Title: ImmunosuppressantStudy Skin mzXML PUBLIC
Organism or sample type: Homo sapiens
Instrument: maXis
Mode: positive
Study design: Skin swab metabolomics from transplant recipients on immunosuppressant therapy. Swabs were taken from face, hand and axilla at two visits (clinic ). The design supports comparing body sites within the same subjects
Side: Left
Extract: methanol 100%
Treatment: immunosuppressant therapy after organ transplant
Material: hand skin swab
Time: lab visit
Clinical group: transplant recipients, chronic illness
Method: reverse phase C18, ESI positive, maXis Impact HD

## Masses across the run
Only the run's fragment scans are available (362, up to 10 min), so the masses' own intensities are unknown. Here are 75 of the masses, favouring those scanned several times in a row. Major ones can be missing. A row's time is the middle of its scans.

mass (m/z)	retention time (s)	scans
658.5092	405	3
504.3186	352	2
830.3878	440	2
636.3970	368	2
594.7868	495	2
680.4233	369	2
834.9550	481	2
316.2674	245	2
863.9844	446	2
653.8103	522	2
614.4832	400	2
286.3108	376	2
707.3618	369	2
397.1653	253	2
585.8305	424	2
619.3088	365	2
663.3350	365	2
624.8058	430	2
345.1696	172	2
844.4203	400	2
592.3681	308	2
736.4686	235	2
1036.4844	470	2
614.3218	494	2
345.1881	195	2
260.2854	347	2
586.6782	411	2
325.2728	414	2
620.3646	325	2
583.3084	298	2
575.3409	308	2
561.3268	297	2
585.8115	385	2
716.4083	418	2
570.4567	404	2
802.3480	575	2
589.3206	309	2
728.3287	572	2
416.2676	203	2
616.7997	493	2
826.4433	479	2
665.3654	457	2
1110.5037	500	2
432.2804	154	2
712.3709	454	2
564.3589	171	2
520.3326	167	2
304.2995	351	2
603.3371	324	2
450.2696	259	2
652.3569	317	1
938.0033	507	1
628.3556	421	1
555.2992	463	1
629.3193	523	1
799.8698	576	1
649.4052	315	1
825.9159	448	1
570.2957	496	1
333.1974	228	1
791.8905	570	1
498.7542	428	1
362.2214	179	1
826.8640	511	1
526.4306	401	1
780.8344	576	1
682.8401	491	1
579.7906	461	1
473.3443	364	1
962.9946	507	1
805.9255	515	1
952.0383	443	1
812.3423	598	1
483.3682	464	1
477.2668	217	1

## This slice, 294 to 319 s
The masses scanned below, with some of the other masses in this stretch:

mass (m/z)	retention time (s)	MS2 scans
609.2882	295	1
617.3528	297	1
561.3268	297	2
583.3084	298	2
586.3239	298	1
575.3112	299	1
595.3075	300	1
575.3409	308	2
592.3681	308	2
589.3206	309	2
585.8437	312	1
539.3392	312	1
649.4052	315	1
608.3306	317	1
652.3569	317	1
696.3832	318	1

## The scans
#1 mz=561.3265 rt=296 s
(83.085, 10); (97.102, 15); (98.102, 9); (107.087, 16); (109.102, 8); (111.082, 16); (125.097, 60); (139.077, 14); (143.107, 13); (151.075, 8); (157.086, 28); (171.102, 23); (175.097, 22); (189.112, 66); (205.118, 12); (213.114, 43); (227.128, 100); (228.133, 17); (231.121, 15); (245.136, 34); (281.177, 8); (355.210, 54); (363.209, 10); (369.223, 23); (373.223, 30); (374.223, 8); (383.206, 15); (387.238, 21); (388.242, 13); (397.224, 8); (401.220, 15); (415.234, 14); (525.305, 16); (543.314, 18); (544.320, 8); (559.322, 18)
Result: Tentative composition C28H49O11+.
Annotated peaks:
  83.085 C6H11+
  97.102 C7H13+
  109.102 C8H13+
  143.107 C8H15O2+
  151.075 C9H11O2+
  157.086 C8H13O3+
  171.102 C9H15O3+
  175.097 C8H15O4+
  189.112 C9H17O4+
  213.114 C11H17O4+
  227.128 C12H19O4+
  231.121 C11H19O5+
  355.210 C19H31O6+
  373.223 C19H33O7+
  383.206 C20H31O7+
  387.238 C20H35O7+
  397.224 C21H33O7+
  401.220 C20H33O8+
  415.234 C21H35O8+
  525.305 C28H45O9+ (loss of 2 H2O)
  543.314 C28H47O10+ (loss of H2O)

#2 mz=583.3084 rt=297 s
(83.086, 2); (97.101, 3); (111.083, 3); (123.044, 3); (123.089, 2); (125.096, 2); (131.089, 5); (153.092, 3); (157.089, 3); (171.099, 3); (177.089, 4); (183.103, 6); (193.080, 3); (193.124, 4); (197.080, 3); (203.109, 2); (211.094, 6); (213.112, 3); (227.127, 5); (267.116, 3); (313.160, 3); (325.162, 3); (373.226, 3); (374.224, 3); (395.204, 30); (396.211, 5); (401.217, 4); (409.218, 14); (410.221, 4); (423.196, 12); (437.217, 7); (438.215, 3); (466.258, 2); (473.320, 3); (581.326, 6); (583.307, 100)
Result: Tentative composition C28H48NaO11+.
Annotated peaks:
  83.086 C6H11+
  97.101 C7H13+
  123.044 C7H7O2+
  125.096 C8H13O+
  153.092 C9H13O2+
  171.099 C7H16NaO3+
  177.089 C9H14NaO2+
  183.103 C10H15O3+
  197.080 C10H13O4+
  211.094 C9H16NaO4+
  213.112 C11H17O4+
  313.160 C23H21O+
  325.162 C15H26NaO6+
  409.218 C20H34NaO7+
  423.196 C20H32NaO8+
  437.217 C21H34NaO8+
  583.307 C28H48NaO11+ precursor

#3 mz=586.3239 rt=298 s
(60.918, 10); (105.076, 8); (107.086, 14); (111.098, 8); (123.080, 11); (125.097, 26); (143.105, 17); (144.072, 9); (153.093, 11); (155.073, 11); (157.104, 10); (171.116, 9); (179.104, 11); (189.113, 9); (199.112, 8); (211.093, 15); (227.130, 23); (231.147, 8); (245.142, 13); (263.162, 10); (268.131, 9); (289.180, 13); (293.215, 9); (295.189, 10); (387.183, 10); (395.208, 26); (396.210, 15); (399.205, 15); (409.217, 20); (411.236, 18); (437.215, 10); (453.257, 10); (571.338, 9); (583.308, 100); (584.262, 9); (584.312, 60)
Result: Small ions: 125.097 C8H13O+, 107.086 C8H11+. No formula scored well. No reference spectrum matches.

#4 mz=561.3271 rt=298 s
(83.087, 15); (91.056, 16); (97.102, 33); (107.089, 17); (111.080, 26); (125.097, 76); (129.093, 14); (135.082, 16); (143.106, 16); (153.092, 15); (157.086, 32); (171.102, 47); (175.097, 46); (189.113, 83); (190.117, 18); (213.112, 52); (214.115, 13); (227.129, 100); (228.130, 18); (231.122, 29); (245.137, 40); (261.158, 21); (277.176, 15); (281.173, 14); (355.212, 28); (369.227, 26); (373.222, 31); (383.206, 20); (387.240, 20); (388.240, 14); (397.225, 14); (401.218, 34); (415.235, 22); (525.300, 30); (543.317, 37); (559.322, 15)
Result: Tentative composition C28H49O11+.
Annotated peaks:
  111.080 C7H11O+
  125.097 C8H13O+
  143.106 C8H15O2+
  157.086 C8H13O3+
  171.102 C9H15O3+
  175.097 C8H15O4+
  189.113 C9H17O4+
  213.112 C11H17O4+
  227.129 C12H19O4+
  231.122 C11H19O5+
  245.137 C12H21O5+
  355.212 C19H31O6+
  369.227 C20H33O6+
  373.222 C19H33O7+
  383.206 C20H31O7+
  387.240 C20H35O7+
  401.218 C20H33O8+
  415.235 C21H35O8+
  543.317 C28H47O10+ (loss of H2O)

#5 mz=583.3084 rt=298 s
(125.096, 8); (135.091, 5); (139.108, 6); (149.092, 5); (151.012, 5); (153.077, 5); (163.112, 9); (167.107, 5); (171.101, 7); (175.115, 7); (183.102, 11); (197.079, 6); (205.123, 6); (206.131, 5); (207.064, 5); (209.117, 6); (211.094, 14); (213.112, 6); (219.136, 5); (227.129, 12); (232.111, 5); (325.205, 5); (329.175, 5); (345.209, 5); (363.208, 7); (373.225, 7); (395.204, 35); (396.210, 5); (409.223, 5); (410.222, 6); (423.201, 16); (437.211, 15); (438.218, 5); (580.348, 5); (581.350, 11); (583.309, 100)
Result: Tentative composition C28H48NaO11+.
Annotated peaks:
  125.096 C8H13O+
  153.077 C5H13O5+
  163.112 C11H15O+
  167.107 C10H15O2+
  171.101 C9H15O3+
  183.102 C10H15O3+
  197.079 C8H14NaO4+
  205.123 C13H17O2+
  206.131 C13H18O2+•
  207.064 C11H11O4+
  209.117 C12H17O3+
  211.094 C9H16NaO4+
  213.112 C11H17O4+
  219.136 C12H20NaO2+
  227.129 C12H19O4+
  232.111 C14H16O3+•
  329.175 C18H26NaO4+
  409.223 C22H33O7+
  423.201 C20H32NaO8+
  583.309 C28H48NaO11+ precursor

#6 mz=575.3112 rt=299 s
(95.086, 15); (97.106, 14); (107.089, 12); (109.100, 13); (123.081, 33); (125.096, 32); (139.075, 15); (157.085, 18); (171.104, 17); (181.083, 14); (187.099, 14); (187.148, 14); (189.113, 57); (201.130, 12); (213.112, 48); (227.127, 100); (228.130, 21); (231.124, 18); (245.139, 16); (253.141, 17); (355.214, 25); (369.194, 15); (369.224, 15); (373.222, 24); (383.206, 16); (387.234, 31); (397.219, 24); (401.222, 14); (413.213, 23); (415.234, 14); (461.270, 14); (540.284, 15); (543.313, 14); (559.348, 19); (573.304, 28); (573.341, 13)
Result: Small ions: 123.081 C8H11O+, 95.086 C7H11+. No formula scored well. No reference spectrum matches.

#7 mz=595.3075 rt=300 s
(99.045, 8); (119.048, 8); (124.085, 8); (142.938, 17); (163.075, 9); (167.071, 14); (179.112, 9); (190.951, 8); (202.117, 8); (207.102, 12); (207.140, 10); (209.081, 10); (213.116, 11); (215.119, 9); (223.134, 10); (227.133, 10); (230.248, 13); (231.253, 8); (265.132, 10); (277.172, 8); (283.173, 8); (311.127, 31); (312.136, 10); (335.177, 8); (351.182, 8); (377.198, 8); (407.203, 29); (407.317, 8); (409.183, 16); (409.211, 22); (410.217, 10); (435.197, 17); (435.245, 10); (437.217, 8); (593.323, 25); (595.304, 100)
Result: No formula scored well. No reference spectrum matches.

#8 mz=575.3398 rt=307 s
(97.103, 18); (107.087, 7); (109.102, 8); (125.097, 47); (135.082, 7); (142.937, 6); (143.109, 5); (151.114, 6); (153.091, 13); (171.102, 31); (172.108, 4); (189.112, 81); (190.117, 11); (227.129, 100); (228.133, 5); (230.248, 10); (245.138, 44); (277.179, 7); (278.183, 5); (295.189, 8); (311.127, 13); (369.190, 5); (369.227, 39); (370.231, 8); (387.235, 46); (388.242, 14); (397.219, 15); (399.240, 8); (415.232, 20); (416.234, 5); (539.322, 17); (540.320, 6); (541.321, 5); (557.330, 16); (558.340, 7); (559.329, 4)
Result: Tentative composition C29H51O11+.
Annotated peaks:
  109.102 C8H13+
  153.091 C9H13O2+
  171.102 C9H15O3+
  189.112 C9H17O4+
  227.129 C12H19O4+
  245.138 C12H21O5+
  277.179 C17H25O3+
  295.189 C17H27O4+
  311.127 C19H19O4+
  369.190 C19H29O7+
  369.227 C20H33O6+
  399.240 C21H35O7+
  415.232 C21H35O8+
  539.322 C29H47O9+ (loss of 2 H2O)
  557.330 C29H49O10+ (loss of H2O)

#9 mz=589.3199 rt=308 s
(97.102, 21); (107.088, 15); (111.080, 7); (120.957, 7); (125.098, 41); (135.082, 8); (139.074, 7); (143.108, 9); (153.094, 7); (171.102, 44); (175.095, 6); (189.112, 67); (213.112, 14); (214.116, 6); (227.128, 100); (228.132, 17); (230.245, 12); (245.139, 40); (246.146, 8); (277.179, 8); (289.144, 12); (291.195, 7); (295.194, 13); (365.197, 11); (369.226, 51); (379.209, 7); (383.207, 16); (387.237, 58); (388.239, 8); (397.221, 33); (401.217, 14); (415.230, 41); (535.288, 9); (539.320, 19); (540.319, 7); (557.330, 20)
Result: Tentative composition C29H49O12+.
Annotated peaks:
  97.102 C7H13+
  111.080 C7H11O+
  171.102 C9H15O3+
  189.112 C9H17O4+
  213.112 C11H17O4+
  227.128 C12H19O4+
  245.139 C12H21O5+
  277.179 C17H25O3+
  289.144 C17H21O4+
  291.195 C18H27O3+
  365.197 C20H29O6+
  369.226 C20H33O6+
  383.207 C20H31O7+
  387.237 C20H35O7+
  397.221 C21H33O7+
  401.217 C20H33O8+
  535.288 C29H43O9+ (loss of 3 H2O)

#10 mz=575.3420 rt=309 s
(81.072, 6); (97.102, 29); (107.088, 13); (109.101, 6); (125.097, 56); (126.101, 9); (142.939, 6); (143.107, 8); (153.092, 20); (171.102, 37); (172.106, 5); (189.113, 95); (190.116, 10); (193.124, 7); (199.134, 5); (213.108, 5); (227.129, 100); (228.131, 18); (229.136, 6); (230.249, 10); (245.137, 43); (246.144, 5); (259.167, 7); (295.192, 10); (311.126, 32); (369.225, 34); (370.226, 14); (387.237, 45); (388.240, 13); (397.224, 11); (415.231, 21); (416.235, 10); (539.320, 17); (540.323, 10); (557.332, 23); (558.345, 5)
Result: Tentative composition C29H51O11+.
Annotated peaks:
  97.102 C7H13+
  109.101 C8H13+
  125.097 C8H13O+
  143.107 C8H15O2+
  171.102 C9H15O3+
  189.113 C9H17O4+
  199.134 C11H19O3+
  227.129 C12H19O4+
  245.137 C12H21O5+
  295.192 C17H27O4+
  369.225 C20H33O6+
  387.237 C20H35O7+
  397.224 C21H33O7+
  415.231 C21H35O8+
  539.320 C29H47O9+ (loss of 2 H2O)
  557.332 C29H49O10+ (loss of H2O)

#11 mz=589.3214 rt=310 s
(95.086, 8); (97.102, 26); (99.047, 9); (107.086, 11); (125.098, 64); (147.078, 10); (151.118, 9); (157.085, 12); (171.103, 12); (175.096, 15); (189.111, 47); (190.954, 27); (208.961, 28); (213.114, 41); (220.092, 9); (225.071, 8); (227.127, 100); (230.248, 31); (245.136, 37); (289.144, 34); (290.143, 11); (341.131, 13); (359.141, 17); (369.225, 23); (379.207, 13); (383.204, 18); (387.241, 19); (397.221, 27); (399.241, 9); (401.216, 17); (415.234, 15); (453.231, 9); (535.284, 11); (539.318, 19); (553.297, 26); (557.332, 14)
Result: Tentative composition C29H49O12+. Another ion of the same compound would help confirm this.

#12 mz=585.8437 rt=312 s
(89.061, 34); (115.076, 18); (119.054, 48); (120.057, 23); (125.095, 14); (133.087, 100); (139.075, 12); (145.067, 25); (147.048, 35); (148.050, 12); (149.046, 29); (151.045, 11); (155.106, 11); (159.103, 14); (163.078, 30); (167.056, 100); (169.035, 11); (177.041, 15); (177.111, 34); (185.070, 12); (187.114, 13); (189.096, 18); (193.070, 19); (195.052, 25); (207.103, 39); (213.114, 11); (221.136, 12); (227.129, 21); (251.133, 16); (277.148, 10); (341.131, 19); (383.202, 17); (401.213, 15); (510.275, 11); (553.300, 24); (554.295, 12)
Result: Small ions: 115.076 C6H11O2+, 89.061 C4H9O2+. Possible markers: 89.061 (polyethylene glycol unit). No formula scored well. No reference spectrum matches.

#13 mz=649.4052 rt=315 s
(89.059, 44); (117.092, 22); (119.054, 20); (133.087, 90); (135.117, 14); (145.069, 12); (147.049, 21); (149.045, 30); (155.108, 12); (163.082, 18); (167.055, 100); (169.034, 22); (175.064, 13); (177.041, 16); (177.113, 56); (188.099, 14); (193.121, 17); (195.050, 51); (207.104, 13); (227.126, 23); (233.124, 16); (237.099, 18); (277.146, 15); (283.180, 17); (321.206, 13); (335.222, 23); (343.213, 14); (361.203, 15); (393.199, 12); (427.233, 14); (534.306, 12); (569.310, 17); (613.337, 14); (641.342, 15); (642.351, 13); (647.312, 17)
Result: Small ions: 135.117 C10H15+, 117.092 C6H13O2+, 89.059 C4H9O2+. Possible markers: 89.059 (polyethylene glycol unit). No formula scored well. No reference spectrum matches.

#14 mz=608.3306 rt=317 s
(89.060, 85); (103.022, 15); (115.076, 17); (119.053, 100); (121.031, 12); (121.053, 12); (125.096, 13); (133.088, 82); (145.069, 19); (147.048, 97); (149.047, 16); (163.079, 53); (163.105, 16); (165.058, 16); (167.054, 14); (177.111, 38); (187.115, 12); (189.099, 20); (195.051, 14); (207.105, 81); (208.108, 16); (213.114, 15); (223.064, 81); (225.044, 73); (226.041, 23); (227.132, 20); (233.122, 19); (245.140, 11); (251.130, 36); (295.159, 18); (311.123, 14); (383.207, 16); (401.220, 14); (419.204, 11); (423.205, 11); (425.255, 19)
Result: Small ions: 115.076 C6H11O2+, 89.060 C4H9O2+. Possible markers: 89.060 (polyethylene glycol unit). No formula scored well. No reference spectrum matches.

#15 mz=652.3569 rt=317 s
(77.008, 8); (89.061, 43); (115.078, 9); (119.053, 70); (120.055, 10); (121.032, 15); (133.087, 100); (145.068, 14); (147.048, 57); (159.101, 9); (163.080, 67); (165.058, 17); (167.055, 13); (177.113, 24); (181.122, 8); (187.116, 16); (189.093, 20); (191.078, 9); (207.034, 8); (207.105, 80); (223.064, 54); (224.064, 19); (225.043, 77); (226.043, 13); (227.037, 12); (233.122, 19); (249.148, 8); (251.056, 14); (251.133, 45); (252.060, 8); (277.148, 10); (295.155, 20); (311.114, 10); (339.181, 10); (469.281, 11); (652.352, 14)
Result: Tentative composition C30H54NO14+. This spectrum alone may not be enough to confirm it. Estimated probability 0.55.
Annotated peaks:
  165.058 C12H7N+•
  181.122 C11H17O2+
  207.105 C15H13N+•
  223.064 C14H9NO2+•
  225.043 C13H7NO3+•
  249.148 C15H21O3+
  251.056 C12H11O6+
  295.155 C16H23O5+
  311.114 C15H19O7+
  339.181 C18H27O6+
  469.281 C25H41O8+
  652.352 C30H54NO14+ precursor

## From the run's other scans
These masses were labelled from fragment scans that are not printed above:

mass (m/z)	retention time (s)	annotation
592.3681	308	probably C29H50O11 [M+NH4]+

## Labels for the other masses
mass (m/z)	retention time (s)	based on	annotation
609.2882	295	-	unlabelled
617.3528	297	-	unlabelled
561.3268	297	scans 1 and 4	tentatively C28H49O11+
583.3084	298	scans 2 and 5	tentatively C28H48NaO11+
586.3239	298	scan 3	unlabelled
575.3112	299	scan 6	unlabelled
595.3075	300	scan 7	unlabelled
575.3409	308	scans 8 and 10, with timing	probably [M+H]+ of the molecule that gives 592.3681 (C29H50O11)
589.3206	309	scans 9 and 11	tentatively C29H49O12+
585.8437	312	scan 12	unlabelled
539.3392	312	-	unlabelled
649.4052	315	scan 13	unlabelled
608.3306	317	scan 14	unlabelled
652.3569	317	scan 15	tentatively C30H54NO14+
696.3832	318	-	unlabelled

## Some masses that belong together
- At 308 s, 2 masses probably come from one molecule, C29H50O11: 592.3681 [M+NH4]+ and 575.3409 [M+H]+.